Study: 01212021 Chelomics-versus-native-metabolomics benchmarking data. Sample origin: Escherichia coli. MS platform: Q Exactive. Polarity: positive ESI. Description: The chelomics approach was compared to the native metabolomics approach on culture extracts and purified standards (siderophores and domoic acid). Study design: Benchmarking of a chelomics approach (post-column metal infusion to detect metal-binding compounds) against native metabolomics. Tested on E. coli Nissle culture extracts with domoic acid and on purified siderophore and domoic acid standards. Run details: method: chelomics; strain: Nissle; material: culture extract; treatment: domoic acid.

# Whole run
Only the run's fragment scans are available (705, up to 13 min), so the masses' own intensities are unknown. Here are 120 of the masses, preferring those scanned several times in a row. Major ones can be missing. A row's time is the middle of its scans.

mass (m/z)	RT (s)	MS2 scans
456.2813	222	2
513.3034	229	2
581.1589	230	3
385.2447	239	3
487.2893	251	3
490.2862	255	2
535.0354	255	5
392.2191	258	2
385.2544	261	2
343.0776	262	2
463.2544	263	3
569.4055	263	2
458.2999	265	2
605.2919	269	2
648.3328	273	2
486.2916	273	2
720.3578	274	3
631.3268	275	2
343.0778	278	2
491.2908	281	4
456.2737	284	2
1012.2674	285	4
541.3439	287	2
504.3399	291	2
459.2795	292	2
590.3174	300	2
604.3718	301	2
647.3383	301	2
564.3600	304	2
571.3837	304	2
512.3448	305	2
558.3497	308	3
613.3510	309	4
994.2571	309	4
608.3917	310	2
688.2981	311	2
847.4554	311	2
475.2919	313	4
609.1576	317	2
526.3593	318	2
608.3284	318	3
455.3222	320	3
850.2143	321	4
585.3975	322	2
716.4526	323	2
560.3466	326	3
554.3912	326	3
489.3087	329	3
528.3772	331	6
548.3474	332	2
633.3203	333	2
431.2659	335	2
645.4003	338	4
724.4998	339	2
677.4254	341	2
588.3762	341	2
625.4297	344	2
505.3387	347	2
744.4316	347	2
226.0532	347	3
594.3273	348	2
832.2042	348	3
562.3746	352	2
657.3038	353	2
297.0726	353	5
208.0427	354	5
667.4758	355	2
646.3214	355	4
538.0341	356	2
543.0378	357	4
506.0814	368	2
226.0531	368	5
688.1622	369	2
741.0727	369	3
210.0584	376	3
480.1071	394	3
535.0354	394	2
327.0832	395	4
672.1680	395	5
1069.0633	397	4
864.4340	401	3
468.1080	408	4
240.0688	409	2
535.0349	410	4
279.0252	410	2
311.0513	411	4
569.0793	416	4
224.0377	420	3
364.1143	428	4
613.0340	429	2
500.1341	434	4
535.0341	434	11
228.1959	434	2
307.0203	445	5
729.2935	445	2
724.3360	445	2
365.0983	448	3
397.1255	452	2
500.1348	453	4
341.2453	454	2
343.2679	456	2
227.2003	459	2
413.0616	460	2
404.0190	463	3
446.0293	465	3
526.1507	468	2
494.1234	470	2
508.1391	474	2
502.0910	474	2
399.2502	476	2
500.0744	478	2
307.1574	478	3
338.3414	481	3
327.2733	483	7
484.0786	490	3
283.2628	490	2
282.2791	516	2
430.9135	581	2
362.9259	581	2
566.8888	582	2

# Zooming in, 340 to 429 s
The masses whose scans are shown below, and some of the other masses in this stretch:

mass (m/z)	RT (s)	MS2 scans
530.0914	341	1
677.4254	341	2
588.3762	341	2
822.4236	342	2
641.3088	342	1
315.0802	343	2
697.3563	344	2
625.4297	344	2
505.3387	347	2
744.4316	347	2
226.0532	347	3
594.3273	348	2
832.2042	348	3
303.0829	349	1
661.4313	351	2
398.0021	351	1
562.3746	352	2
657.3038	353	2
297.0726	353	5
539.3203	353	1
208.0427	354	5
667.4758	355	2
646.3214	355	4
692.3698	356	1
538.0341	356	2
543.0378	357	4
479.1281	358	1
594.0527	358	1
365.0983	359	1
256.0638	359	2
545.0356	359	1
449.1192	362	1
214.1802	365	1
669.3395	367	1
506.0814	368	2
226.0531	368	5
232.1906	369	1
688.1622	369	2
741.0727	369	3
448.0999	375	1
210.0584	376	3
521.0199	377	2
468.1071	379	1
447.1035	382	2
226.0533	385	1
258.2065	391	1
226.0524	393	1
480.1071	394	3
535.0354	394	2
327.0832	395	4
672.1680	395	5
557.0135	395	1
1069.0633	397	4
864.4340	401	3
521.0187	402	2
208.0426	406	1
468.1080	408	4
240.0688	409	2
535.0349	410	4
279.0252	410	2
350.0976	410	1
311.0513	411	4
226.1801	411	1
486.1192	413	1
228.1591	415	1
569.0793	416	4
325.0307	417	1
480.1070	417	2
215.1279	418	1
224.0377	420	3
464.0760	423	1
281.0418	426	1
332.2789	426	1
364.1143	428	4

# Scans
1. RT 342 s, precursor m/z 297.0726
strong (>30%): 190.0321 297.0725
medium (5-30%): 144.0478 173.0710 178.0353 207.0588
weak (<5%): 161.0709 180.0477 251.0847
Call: [M+H]+ of C13H16N2O2S2, probably OCC1CSC(C2CSC(c3ccccc3O)=N2)N1. Class: Phenols.
Ranked candidates for C13H16N2O2S2 [M+H]+:
OCC1CSC(C2CSC(c3ccccc3O)=N2)N1: 0.78
none of these: 0.22
Peak formulas, by exact mass:
m/z 144.0478 C6H10NOS+
m/z 173.0710 C10H9N2O+
m/z 178.0353 C6H12NOS2+
m/z 190.0321 C10H8NOS+
m/z 207.0588 C10H11N2OS+ (loss of C3H6OS)
m/z 297.0725 C13H17N2O2S2+ precursor

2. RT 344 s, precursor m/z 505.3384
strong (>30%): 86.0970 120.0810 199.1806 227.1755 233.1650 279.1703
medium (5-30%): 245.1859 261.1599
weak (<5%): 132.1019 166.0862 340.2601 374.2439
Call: Tentatively CC(C)CC(N)C(=O)NC(CC(C)C)C(=O)NC(CC(C)C)C(=O)NC(Cc1ccccc1)C(=O)O or a related isomer (C27H44N4O5, [M+H]+). Class: Polypeptides.
Ranked candidates for C27H44N4O5 [M+H]+:
CC(C)CC(N)C(=O)NC(CC(C)C)C(=O)NC(CC(C)C)C(=O)NC(Cc1ccccc1)C(=O)O: 0.16
CCC(C)C(N)C(=O)NC(C(=O)NC(C(=O)NC(Cc1ccccc1)C(=O)O)C(C)CC)C(C)CC: 0.06
none of these: 0.78
Peak formulas, by exact mass:
m/z 86.0970 C5H12N+
m/z 120.0810 C8H10N+
m/z 199.1806 C11H23N2O+
m/z 227.1755 C12H23N2O2+
m/z 233.1650 C14H21N2O+
m/z 245.1859 C12H25N2O3+
m/z 261.1599 C15H21N2O2+
m/z 279.1703 C15H23N2O3+
m/z 374.2439 C21H32N3O3+

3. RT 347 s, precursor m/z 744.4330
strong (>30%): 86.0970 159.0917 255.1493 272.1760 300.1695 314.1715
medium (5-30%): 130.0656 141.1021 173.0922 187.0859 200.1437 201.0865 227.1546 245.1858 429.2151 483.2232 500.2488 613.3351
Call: Likely formula C37H57N7O9 ([M+H]+, ion C37H58N7O9+).
Peak formulas, by exact mass:
m/z 86.0970 C5H12N+
m/z 130.0656 C9H8N+
m/z 141.1021 C7H13N2O+
m/z 159.0917 C10H11N2+
m/z 173.0922 C7H13N2O3+
m/z 187.0859 C9H9N5+•
m/z 200.1437 C14H18N+
m/z 201.0865 C8H13N2O4+
m/z 227.1546 C15H19N2+
m/z 245.1858 C12H25N2O3+
m/z 255.1493 C16H19N2O+
m/z 272.1760 C16H22N3O+

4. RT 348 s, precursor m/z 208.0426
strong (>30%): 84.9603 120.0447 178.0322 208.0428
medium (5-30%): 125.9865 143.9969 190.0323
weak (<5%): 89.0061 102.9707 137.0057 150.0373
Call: Likely formula C10H9NO2S ([M+H]+, ion C10H10NO2S+).
Ranked candidates for C10H9NO2S [M+H]+:
2-(2-hydroxyphenyl)-4,5-dihydro-1,3-thiazole-4-carbaldehyde, O=CC1CSC(c2ccccc2O)=N1: 0.13
2-[5-(hydroxymethyl)-1,3-thiazol-2-yl]phenol, OCc1cnc(-c2ccccc2O)s1: 0.07
none of these: 0.80
Peak formulas, by exact mass:
m/z 89.0061 C3H5OS+
m/z 120.0447 C7H6NO+ (loss of C3H4OS)
m/z 178.0322 C9H8NOS+ (loss of CH2O)
m/z 190.0323 C10H8NOS+ (loss of H2O)
m/z 208.0428 C10H10NO2S+ precursor

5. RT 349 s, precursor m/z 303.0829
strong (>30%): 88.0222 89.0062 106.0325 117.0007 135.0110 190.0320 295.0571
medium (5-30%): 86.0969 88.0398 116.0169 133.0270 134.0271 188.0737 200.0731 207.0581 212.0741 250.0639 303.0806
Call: Candidate ion formulas, none certain: C12H19N2O3S2+, score 0.21. Small ions: 88.0398 C3H6NO2+, 86.0969 C5H12N+.

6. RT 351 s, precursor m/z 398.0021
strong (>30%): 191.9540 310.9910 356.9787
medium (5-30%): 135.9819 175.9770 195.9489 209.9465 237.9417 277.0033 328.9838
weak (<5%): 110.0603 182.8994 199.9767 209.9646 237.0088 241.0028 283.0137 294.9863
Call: Reads as inorganic or metal-containing ion.

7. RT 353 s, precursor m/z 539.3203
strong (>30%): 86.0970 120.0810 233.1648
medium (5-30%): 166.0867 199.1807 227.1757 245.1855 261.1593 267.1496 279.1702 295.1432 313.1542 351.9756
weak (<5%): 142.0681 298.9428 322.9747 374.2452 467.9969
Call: Likely formula C30H42N4O5 ([M+H]+, ion C30H43N4O5+).
Peak formulas, by exact mass:
m/z 86.0970 C5H12N+
m/z 120.0810 C8H10N+
m/z 166.0867 C9H12NO2+
m/z 199.1807 C11H23N2O+
m/z 227.1757 C12H23N2O2+
m/z 233.1648 C14H21N2O+
m/z 245.1855 C12H25N2O3+
m/z 261.1593 C15H21N2O2+
m/z 267.1496 C17H19N2O+
m/z 279.1702 C15H23N2O3+
m/z 295.1432 C18H19N2O2+
m/z 313.1542 C18H21N2O3+

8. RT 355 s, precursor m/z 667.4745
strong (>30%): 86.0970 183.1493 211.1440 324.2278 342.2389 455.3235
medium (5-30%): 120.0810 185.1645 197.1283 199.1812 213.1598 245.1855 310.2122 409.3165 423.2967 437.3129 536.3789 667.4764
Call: Likely formula C34H62N6O7 ([M+H]+, ion C34H63N6O7+).
Peak formulas, by exact mass:
m/z 86.0970 C5H12N+
m/z 120.0810 C8H10N+
m/z 183.1493 C10H19N2O+
m/z 185.1645 C10H21N2O+
m/z 197.1283 C10H17N2O2+
m/z 199.1812 C11H23N2O+
m/z 211.1440 C11H19N2O2+
m/z 213.1598 C11H21N2O2+
m/z 310.2122 C16H28N3O3+
m/z 342.2389 C17H32N3O4+
m/z 423.2967 C22H39N4O4+
m/z 437.3129 C23H41N4O4+
m/z 455.3235 C23H43N4O5+
m/z 536.3789 C28H50N5O5+
m/z 667.4764 C34H63N6O7+ precursor

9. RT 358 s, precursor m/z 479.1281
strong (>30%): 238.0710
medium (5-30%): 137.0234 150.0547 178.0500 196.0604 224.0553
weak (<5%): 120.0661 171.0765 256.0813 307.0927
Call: The ion is C21H23N2O11+. Class: Peptidomimetics.
Peak formulas, by exact mass:
m/z 137.0234 C7H5O3+
m/z 150.0547 C8H8NO2+
m/z 178.0500 C9H8NO3+
m/z 196.0604 C9H10NO4+
m/z 224.0553 C10H10NO5+
m/z 238.0710 C11H12NO5+
m/z 256.0813 C11H14NO6+

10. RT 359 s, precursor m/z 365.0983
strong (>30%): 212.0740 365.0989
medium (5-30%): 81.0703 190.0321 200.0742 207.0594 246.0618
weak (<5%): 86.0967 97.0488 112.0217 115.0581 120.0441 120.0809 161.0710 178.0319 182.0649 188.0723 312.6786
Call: The ion is C17H21N2O3S2+. Possibly formed in the source.
Peak formulas, by exact mass:
m/z 81.0703 C6H9+
m/z 86.0967 C5H12N+
m/z 112.0217 C5H6NS+
m/z 115.0581 C6H11S+
m/z 120.0441 C7H6NO+
m/z 120.0809 C8H10N+
m/z 161.0710 C9H9N2O+
m/z 178.0319 C9H8NOS+
m/z 182.0649 C9H12NOS+
m/z 190.0321 C10H8NOS+
m/z 200.0742 C9H14NO2S+
m/z 207.0594 C10H11N2OS+
m/z 212.0740 C10H14NO2S+
m/z 246.0618 C10H16NO2S2+
m/z 365.0989 C17H21N2O3S2+ precursor

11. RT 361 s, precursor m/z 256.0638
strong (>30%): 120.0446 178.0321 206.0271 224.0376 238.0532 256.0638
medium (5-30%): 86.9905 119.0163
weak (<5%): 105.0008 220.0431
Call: Likely formula C11H13NO4S ([M+H]+, ion C11H14NO4S+).
Peak formulas, by exact mass:
m/z 86.9905 C3H3OS+
m/z 119.0163 C4H7O2S+
m/z 120.0446 C7H6NO+
m/z 178.0321 C9H8NOS+ (loss of C2H6O3)
m/z 206.0271 C10H8NO2S+
m/z 224.0376 C10H10NO3S+ (loss of CH4O)
m/z 238.0532 C11H12NO3S+ (loss of H2O)
m/z 256.0638 C11H14NO4S+ precursor

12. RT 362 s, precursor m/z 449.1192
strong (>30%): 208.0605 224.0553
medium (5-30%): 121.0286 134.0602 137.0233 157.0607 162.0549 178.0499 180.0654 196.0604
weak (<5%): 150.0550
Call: Likely formula C20H20N2O10 ([M+H]+, ion C20H21N2O10+). Class: Peptidomimetics.
Peak formulas, by exact mass:
m/z 121.0286 C7H5O2+
m/z 134.0602 C8H8NO+
m/z 137.0233 C7H5O3+
m/z 157.0607 C6H9N2O3+
m/z 162.0549 C9H8NO2+
m/z 178.0499 C9H8NO3+
m/z 180.0654 C9H10NO3+
m/z 196.0604 C9H10NO4+
m/z 208.0605 C10H10NO4+
m/z 224.0553 C10H10NO5+

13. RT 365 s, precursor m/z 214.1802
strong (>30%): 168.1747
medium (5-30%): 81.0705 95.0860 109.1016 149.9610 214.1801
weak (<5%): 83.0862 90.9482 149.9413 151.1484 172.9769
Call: The ion is C12H24NO2+. Class: Carboxylic acids and derivatives.
Peak formulas, by exact mass:
m/z 81.0705 C6H9+
m/z 95.0860 C7H11+
m/z 109.1016 C8H13+
m/z 168.1747 C11H22N+ (loss of CH2O2)
m/z 214.1801 C12H24NO2+ precursor

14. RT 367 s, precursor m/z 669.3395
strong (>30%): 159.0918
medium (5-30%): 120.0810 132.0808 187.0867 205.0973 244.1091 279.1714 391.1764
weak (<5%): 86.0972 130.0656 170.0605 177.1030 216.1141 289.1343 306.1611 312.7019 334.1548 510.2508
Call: Likely formula C37H44N6O6 ([M+H]+, ion C37H45N6O6+). Class: Polypeptides.
Peak formulas, by exact mass:
m/z 86.0972 C5H12N+
m/z 120.0810 C8H10N+
m/z 130.0656 C9H8N+
m/z 132.0808 C9H10N+
m/z 159.0918 C10H11N2+
m/z 187.0867 C11H11N2O+
m/z 205.0973 C11H13N2O2+
m/z 244.1091 C13H14N3O2+
m/z 279.1714 C15H23N2O3+
m/z 391.1764 C22H23N4O3+

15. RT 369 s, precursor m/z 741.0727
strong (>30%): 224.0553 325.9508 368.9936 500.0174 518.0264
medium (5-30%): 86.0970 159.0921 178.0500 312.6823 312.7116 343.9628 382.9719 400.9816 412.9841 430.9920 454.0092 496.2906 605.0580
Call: Small ions: 159.0921 C10H11N2+, 86.0970 C5H12N+. Commonly read as 86.0970 (leucine or isoleucine immonium), though other structures fit.

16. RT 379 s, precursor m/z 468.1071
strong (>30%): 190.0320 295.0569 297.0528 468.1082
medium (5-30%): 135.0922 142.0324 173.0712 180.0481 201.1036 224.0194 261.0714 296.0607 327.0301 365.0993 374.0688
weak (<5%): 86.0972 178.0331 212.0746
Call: Likely formula C20H25N3O4S3 ([M+H]+, ion C20H26N3O4S3+). Class: Carboxylic acids and derivatives.
Ranked candidates for C20H25N3O4S3 [M+H]+:
CC(C)(C1=NC(C(=O)O)CS1)C(O)C1CSC(C2CSC(c3ccccc3O)=N2)N1 (in silico): 0.13
CC(C1=NC(C)(C(=O)O)CS1)C(O)C1CSC(C2CSC(c3ccccc3O)=N2)N1 (in silico): 0.06
COC(=O)C1(C)CSC(CC(O)C2CSC(C3CSC(c4ccccc4O)=N3)N2)=N1 (in silico): 0.04
none of these: 0.77
Peak formulas, by exact mass:
m/z 135.0922 C8H11N2+
m/z 142.0324 C6H8NOS+
m/z 173.0712 C10H9N2O+
m/z 180.0481 C9H10NOS+
m/z 190.0320 C10H8NOS+
m/z 201.1036 C12H13N2O+
m/z 212.0746 C10H14NO2S+
m/z 224.0194 C10H10NOS2+
m/z 295.0569 C13H15N2O2S2+
m/z 297.0528 C16H13N2S2+
m/z 327.0301 C13H15N2O2S3+
m/z 365.0993 C17H21N2O3S2+
m/z 468.1082 C20H26N3O4S3+ precursor

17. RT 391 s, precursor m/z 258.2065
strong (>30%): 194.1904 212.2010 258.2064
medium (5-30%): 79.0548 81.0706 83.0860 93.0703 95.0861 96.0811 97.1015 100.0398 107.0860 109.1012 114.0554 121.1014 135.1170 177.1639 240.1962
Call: Likely formula C14H27NO3 ([M+H]+, ion C14H28NO3+).
Ranked candidates for C14H27NO3 [M+H]+:
2-amino-3-oxotetradecanoic acid, CCCCCCCCCCCC(=O)C(N)C(=O)O: 0.13
none of these: 0.87
Peak formulas, by exact mass:
m/z 79.0548 C6H7+
m/z 81.0706 C6H9+
m/z 83.0860 C6H11+
m/z 93.0703 C7H9+
m/z 95.0861 C7H11+
m/z 96.0811 C6H10N+
m/z 97.1015 C7H13+
m/z 100.0398 C4H6NO2+
m/z 107.0860 C8H11+
m/z 109.1012 C8H13+
m/z 114.0554 C5H8NO2+
m/z 121.1014 C9H13+
m/z 135.1170 C10H15+
m/z 177.1639 C13H21+
m/z 194.1904 C13H24N+ (loss of CH2O2 + H2O)
m/z 212.2010 C13H26NO+ (loss of CH2O2)
m/z 240.1962 C14H26NO2+ (loss of H2O)
m/z 258.2064 C14H28NO3+ precursor

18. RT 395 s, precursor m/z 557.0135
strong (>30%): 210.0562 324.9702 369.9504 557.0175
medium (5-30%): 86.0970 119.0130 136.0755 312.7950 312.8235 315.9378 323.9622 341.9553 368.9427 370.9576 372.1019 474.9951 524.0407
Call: Reads as inorganic or metal-containing ion.

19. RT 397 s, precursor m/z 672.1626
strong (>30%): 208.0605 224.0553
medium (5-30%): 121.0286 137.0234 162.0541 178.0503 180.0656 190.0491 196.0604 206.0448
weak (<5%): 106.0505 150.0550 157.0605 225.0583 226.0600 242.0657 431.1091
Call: The ion is C30H30N3O15+. Class: Carboxylic acids and derivatives.
Peak formulas, by exact mass:
m/z 121.0286 C7H5O2+
m/z 137.0234 C7H5O3+
m/z 157.0605 C6H9N2O3+
m/z 178.0503 C9H8NO3+
m/z 180.0656 C9H10NO3+
m/z 196.0604 C9H10NO4+
m/z 206.0448 C10H8NO4+
m/z 208.0605 C10H10NO4+
m/z 224.0553 C10H10NO5+
m/z 242.0657 C10H12NO6+

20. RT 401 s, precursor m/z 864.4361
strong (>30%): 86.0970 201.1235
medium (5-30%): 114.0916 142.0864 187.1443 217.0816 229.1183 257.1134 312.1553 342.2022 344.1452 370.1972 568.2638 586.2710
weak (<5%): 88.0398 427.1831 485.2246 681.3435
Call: Likely formula C40H61N7O14 ([M+H]+, ion C40H62N7O14+). Class: Carboxylic acids and derivatives.
Peak formulas, by exact mass:
m/z 86.0970 C5H12N+
m/z 88.0398 C3H6NO2+
m/z 114.0916 C6H12NO+
m/z 142.0864 C7H12NO2+
m/z 187.1443 C9H19N2O2+
m/z 201.1235 C9H17N2O3+
m/z 217.0816 C8H13N2O5+
m/z 229.1183 C10H17N2O4+
m/z 257.1134 C11H17N2O5+
m/z 312.1553 C14H22N3O5+
m/z 342.2022 C16H28N3O5+
m/z 370.1972 C17H28N3O6+

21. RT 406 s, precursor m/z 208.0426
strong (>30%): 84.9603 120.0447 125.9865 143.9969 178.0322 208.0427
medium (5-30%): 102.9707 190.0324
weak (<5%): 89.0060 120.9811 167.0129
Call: Likely formula C10H9NO2S ([M+H]+, ion C10H10NO2S+). Some main peaks are unassigned, so the spectrum may be mixed.

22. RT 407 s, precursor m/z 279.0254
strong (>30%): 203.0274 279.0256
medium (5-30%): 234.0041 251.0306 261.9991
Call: Likely formula C12H10N2O2S2 ([M+H]+, ion C12H11N2O2S2+).
Ranked candidates for C12H10N2O2S2 [M+H]+:
Oc1ccccc1-c1nc(C2=NC(O)CS2)cs1 (in silico): 0.15
none of these: 0.85
Peak formulas, by exact mass:
m/z 203.0274 C10H7N2OS+ (loss of C2H4OS)
m/z 234.0041 C11H8NOS2+ (loss of CH3NO)
m/z 251.0306 C11H11N2OS2+ (loss of CO)
m/z 261.9991 C12H8NO2S2+ (loss of NH3)
m/z 279.0256 C12H11N2O2S2+ precursor

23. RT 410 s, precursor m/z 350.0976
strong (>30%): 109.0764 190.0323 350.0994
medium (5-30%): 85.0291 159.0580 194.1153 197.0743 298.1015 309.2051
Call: Ion formula probably C16H20N3O2S2+.
Peak formulas, by exact mass:
m/z 85.0291 C4H5O2+
m/z 109.0764 C6H9N2+
m/z 159.0580 C6H11N2OS+
m/z 190.0323 C10H8NOS+
m/z 197.0743 C9H13N2OS+
m/z 298.1015 C16H16N3OS+
m/z 350.0994 C16H20N3O2S2+ precursor

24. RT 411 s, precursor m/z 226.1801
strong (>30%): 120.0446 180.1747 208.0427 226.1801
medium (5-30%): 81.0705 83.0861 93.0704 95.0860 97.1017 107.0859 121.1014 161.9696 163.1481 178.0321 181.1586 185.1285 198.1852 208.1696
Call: The ion is C13H24NO2+.
Peak formulas, by exact mass:
m/z 81.0705 C6H9+
m/z 83.0861 C6H11+
m/z 93.0704 C7H9+
m/z 95.0860 C7H11+
m/z 97.1017 C7H13+
m/z 107.0859 C8H11+
m/z 121.1014 C9H13+
m/z 163.1481 C12H19+ (loss of CH5NO2)
m/z 180.1747 C12H22N+ (loss of CH2O2)
m/z 181.1586 C12H21O+ (loss of CH3NO)
m/z 198.1852 C12H24NO+ (loss of CO)
m/z 208.1696 C13H22NO+ (loss of H2O)
m/z 226.1801 C13H24NO2+ precursor

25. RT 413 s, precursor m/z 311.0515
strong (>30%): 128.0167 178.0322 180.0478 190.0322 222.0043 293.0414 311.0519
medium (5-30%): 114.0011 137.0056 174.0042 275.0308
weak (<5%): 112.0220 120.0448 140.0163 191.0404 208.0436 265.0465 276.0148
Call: [M+H]+ of C13H14N2O3S2; best candidate, uncertain: O=C(O)C1CSC(C2CSC(c3ccccc3O)=N2)N1.
Ranked candidates for C13H14N2O3S2 [M+H]+:
O=C(O)C1CSC(C2CSC(c3ccccc3O)=N2)N1: 0.69
none of these: 0.31
Peak formulas, by exact mass:
m/z 112.0220 C5H6NS+
m/z 114.0011 C4H4NOS+
m/z 120.0448 C7H6NO+
m/z 128.0167 C5H6NOS+
m/z 137.0056 C7H5OS+
m/z 174.0042 C6H8NOS2+
m/z 178.0322 C9H8NOS+
m/z 180.0478 C9H10NOS+
m/z 190.0322 C10H8NOS+
m/z 208.0436 C10H10NO2S+
m/z 222.0043 C10H8NOS2+ (loss of C3H7NO2)
m/z 265.0465 C12H13N2OS2+ (loss of CH2O2)
m/z 275.0308 C13H11N2OS2+ (loss of 2 H2O)
m/z 276.0148 C13H10NO2S2+ (loss of H2O + NH3)
m/z 293.0414 C13H13N2O2S2+ (loss of H2O)
m/z 311.0519 C13H15N2O3S2+ precursor

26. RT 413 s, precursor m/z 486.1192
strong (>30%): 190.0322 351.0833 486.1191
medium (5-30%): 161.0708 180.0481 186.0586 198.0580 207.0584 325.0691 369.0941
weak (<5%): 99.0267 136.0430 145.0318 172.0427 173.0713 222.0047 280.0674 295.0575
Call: Ion formula probably C20H28N3O5S3+.
Ranked candidates for C20H27N3O5S3 [M+H]+:
CSCC(NC(=O)C(C)C(O)C1CSC(C2CSC(c3ccccc3O)=N2)N1)C(=O)O (in silico): 0.09
CC(C(=O)NC(CCS)C(=O)O)C(O)C1CSC(C2CSC(c3ccccc3O)=N2)N1 (in silico): 0.08
none of these: 0.83
Peak formulas, by exact mass:
m/z 99.0267 C5H7S+
m/z 145.0318 C6H9O2S+
m/z 161.0708 C9H9N2O+
m/z 180.0481 C9H10NOS+
m/z 186.0586 C8H12NO2S+
m/z 190.0322 C10H8NOS+
m/z 198.0580 C9H12NO2S+
m/z 207.0584 C10H11N2OS+
m/z 295.0575 C13H15N2O2S2+
m/z 325.0691 C14H17N2O3S2+
m/z 351.0833 C16H19N2O3S2+
m/z 369.0941 C16H21N2O4S2+
m/z 486.1191 C20H28N3O5S3+ precursor

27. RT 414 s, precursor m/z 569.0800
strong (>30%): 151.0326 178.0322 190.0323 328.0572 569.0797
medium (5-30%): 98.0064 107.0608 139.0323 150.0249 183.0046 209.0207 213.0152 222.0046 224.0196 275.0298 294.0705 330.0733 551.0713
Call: Precursor loses H2O to 551.0713. Small ions: 107.0608 C6H7N2+.

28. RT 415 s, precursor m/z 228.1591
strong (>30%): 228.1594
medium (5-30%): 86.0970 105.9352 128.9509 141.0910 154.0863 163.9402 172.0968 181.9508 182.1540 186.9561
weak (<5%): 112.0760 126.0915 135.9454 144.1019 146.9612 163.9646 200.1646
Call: The ion is C12H22NO3+.
Peak formulas, by exact mass:
m/z 86.0970 C5H12N+
m/z 112.0760 C6H10NO+
m/z 126.0915 C7H12NO+
m/z 141.0910 C8H13O2+ (loss of C4H9NO)
m/z 144.1019 C7H14NO2+ (loss of C5H8O)
m/z 154.0863 C8H12NO2+ (loss of C4H10O)
m/z 172.0968 C8H14NO3+ (loss of C4H8)
m/z 182.1540 C11H20NO+ (loss of CH2O2)
m/z 200.1646 C11H22NO2+ (loss of CO)
m/z 228.1594 C12H22NO3+ precursor

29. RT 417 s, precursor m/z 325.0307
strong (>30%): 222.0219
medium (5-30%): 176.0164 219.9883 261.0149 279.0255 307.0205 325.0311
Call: Likely formula C13H12N2O4S2 ([M+H]+, ion C13H13N2O4S2+).
Ranked candidates for C13H12N2O4S2 [M+H]+:
O=C(NC(CS)C(=O)O)c1csc(-c2ccccc2O)n1 (in silico): 0.18
none of these: 0.82
Peak formulas, by exact mass:
m/z 176.0164 C9H6NOS+
m/z 219.9883 C10H6NOS2+
m/z 222.0219 C10H8NO3S+
m/z 261.0149 C12H9N2OS2+ (loss of CH2O2 + H2O)
m/z 279.0255 C12H11N2O2S2+ (loss of CH2O2)
m/z 307.0205 C13H11N2O3S2+ (loss of H2O)
m/z 325.0311 C13H13N2O4S2+ precursor

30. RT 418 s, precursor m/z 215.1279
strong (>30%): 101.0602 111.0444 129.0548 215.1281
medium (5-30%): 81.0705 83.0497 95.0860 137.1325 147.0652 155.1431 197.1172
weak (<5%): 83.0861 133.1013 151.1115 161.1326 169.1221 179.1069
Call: The ion is C11H19O4+.
Peak formulas, by exact mass:
m/z 81.0705 C6H9+
m/z 83.0497 C5H7O+
m/z 95.0860 C7H11+
m/z 101.0602 C5H9O2+
m/z 111.0444 C6H7O2+
m/z 129.0548 C6H9O3+ (loss of C5H10O)
m/z 137.1325 C10H17+ (loss of CH2O4)
m/z 147.0652 C6H11O4+ (loss of C5H8)
m/z 179.1069 C11H15O2+ (loss of 2 H2O)
m/z 197.1172 C11H17O3+ (loss of H2O)
m/z 215.1281 C11H19O4+ precursor

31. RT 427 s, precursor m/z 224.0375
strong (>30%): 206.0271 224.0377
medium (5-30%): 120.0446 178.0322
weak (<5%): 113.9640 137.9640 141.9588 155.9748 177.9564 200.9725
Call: [M+H]+ of C10H9NO3S; best candidate, uncertain: Dihydroaeruginoic acid, O=C(O)C1CSC(c2ccccc2O)=N1.
Ranked candidates for C10H9NO3S [M+H]+:
Dihydroaeruginoic acid, O=C(O)C1CSC(c2ccccc2O)=N1: 0.64
none of these: 0.36
Peak formulas, by exact mass:
m/z 120.0446 C7H6NO+
m/z 178.0322 C9H8NOS+ (loss of CH2O2)
m/z 206.0271 C10H8NO2S+ (loss of H2O)
m/z 224.0377 C10H10NO3S+ precursor

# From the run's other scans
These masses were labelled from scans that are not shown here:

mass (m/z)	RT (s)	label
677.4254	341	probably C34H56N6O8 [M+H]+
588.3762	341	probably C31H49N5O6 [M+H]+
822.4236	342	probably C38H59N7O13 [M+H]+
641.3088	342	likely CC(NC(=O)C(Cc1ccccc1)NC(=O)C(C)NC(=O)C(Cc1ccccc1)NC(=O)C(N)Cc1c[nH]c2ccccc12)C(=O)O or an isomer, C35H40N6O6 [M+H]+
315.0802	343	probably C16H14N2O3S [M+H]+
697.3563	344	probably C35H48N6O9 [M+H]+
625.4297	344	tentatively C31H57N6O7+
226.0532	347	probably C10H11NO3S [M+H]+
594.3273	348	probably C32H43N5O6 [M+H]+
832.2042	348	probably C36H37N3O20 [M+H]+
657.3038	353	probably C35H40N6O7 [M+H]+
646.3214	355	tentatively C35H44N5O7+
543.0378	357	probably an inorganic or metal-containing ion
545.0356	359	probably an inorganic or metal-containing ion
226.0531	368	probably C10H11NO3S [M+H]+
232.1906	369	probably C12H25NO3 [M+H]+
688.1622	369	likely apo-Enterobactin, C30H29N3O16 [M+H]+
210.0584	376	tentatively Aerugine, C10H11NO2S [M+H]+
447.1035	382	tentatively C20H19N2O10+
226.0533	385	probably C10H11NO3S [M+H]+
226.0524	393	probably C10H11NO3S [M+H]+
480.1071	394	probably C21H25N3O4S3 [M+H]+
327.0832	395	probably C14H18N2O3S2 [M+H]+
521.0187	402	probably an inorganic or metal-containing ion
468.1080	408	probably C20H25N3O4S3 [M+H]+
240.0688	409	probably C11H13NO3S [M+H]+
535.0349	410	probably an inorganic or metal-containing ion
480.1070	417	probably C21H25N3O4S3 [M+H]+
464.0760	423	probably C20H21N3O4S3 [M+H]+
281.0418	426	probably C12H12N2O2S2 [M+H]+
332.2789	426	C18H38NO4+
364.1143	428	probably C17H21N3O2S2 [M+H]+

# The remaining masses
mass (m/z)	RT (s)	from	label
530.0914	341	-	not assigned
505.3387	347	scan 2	tentatively CC(C)CC(N)C(=O)NC(CC(C)C)C(=O)NC(CC(C)C)C(=O)NC(Cc1ccccc1)C(=O)O or an isomer, C27H44N4O5 [M+H]+
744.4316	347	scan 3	probably C37H57N7O9 [M+H]+
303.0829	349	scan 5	not assigned
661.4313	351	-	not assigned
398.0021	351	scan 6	probably an inorganic or metal-containing ion
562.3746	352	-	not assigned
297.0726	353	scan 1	likely OCC1CSC(C2CSC(c3ccccc3O)=N2)N1, C13H16N2O2S2 [M+H]+
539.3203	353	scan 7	probably C30H42N4O5 [M+H]+
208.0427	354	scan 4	probably C10H9NO2S [M+H]+
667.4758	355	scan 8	probably C34H62N6O7 [M+H]+
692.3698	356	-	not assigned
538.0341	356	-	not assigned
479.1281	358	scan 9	C21H23N2O11+
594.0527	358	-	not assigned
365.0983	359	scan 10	C17H21N2O3S2+
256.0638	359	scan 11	probably C11H13NO4S [M+H]+
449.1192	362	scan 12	probably C20H20N2O10 [M+H]+
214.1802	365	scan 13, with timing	probably [M+H-H2O]+ of the molecule that gives 232.1906 (C12H25NO3)
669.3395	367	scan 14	probably C37H44N6O6 [M+H]+
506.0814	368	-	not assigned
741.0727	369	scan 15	not assigned
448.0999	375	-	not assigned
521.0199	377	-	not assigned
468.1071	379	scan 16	probably C20H25N3O4S3 [M+H]+
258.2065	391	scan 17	probably C14H27NO3 [M+H]+
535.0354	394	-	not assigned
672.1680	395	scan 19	C30H30N3O15+
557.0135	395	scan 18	probably an inorganic or metal-containing ion
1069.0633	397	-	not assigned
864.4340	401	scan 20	probably C40H61N7O14 [M+H]+
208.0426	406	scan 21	probably C10H9NO2S [M+H]+ (the spectrum may be mixed)
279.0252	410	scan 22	probably C12H10N2O2S2 [M+H]+
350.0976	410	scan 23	tentatively C16H20N3O2S2+
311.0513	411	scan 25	tentatively O=C(O)C1CSC(C2CSC(c3ccccc3O)=N2)N1, C13H14N2O3S2 [M+H]+
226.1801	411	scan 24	C13H24NO2+
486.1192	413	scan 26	tentatively C20H28N3O5S3+
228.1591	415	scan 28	C12H22NO3+
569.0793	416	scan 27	not assigned
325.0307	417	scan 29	probably C13H12N2O4S2 [M+H]+
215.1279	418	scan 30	C11H19O4+
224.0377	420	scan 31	tentatively Dihydroaeruginoic acid, C10H9NO3S [M+H]+

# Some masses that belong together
- At 369 s, 2 masses probably come from one molecule, C12H25NO3: 232.1906 [M+H]+ and 214.1802 [M+H-H2O]+.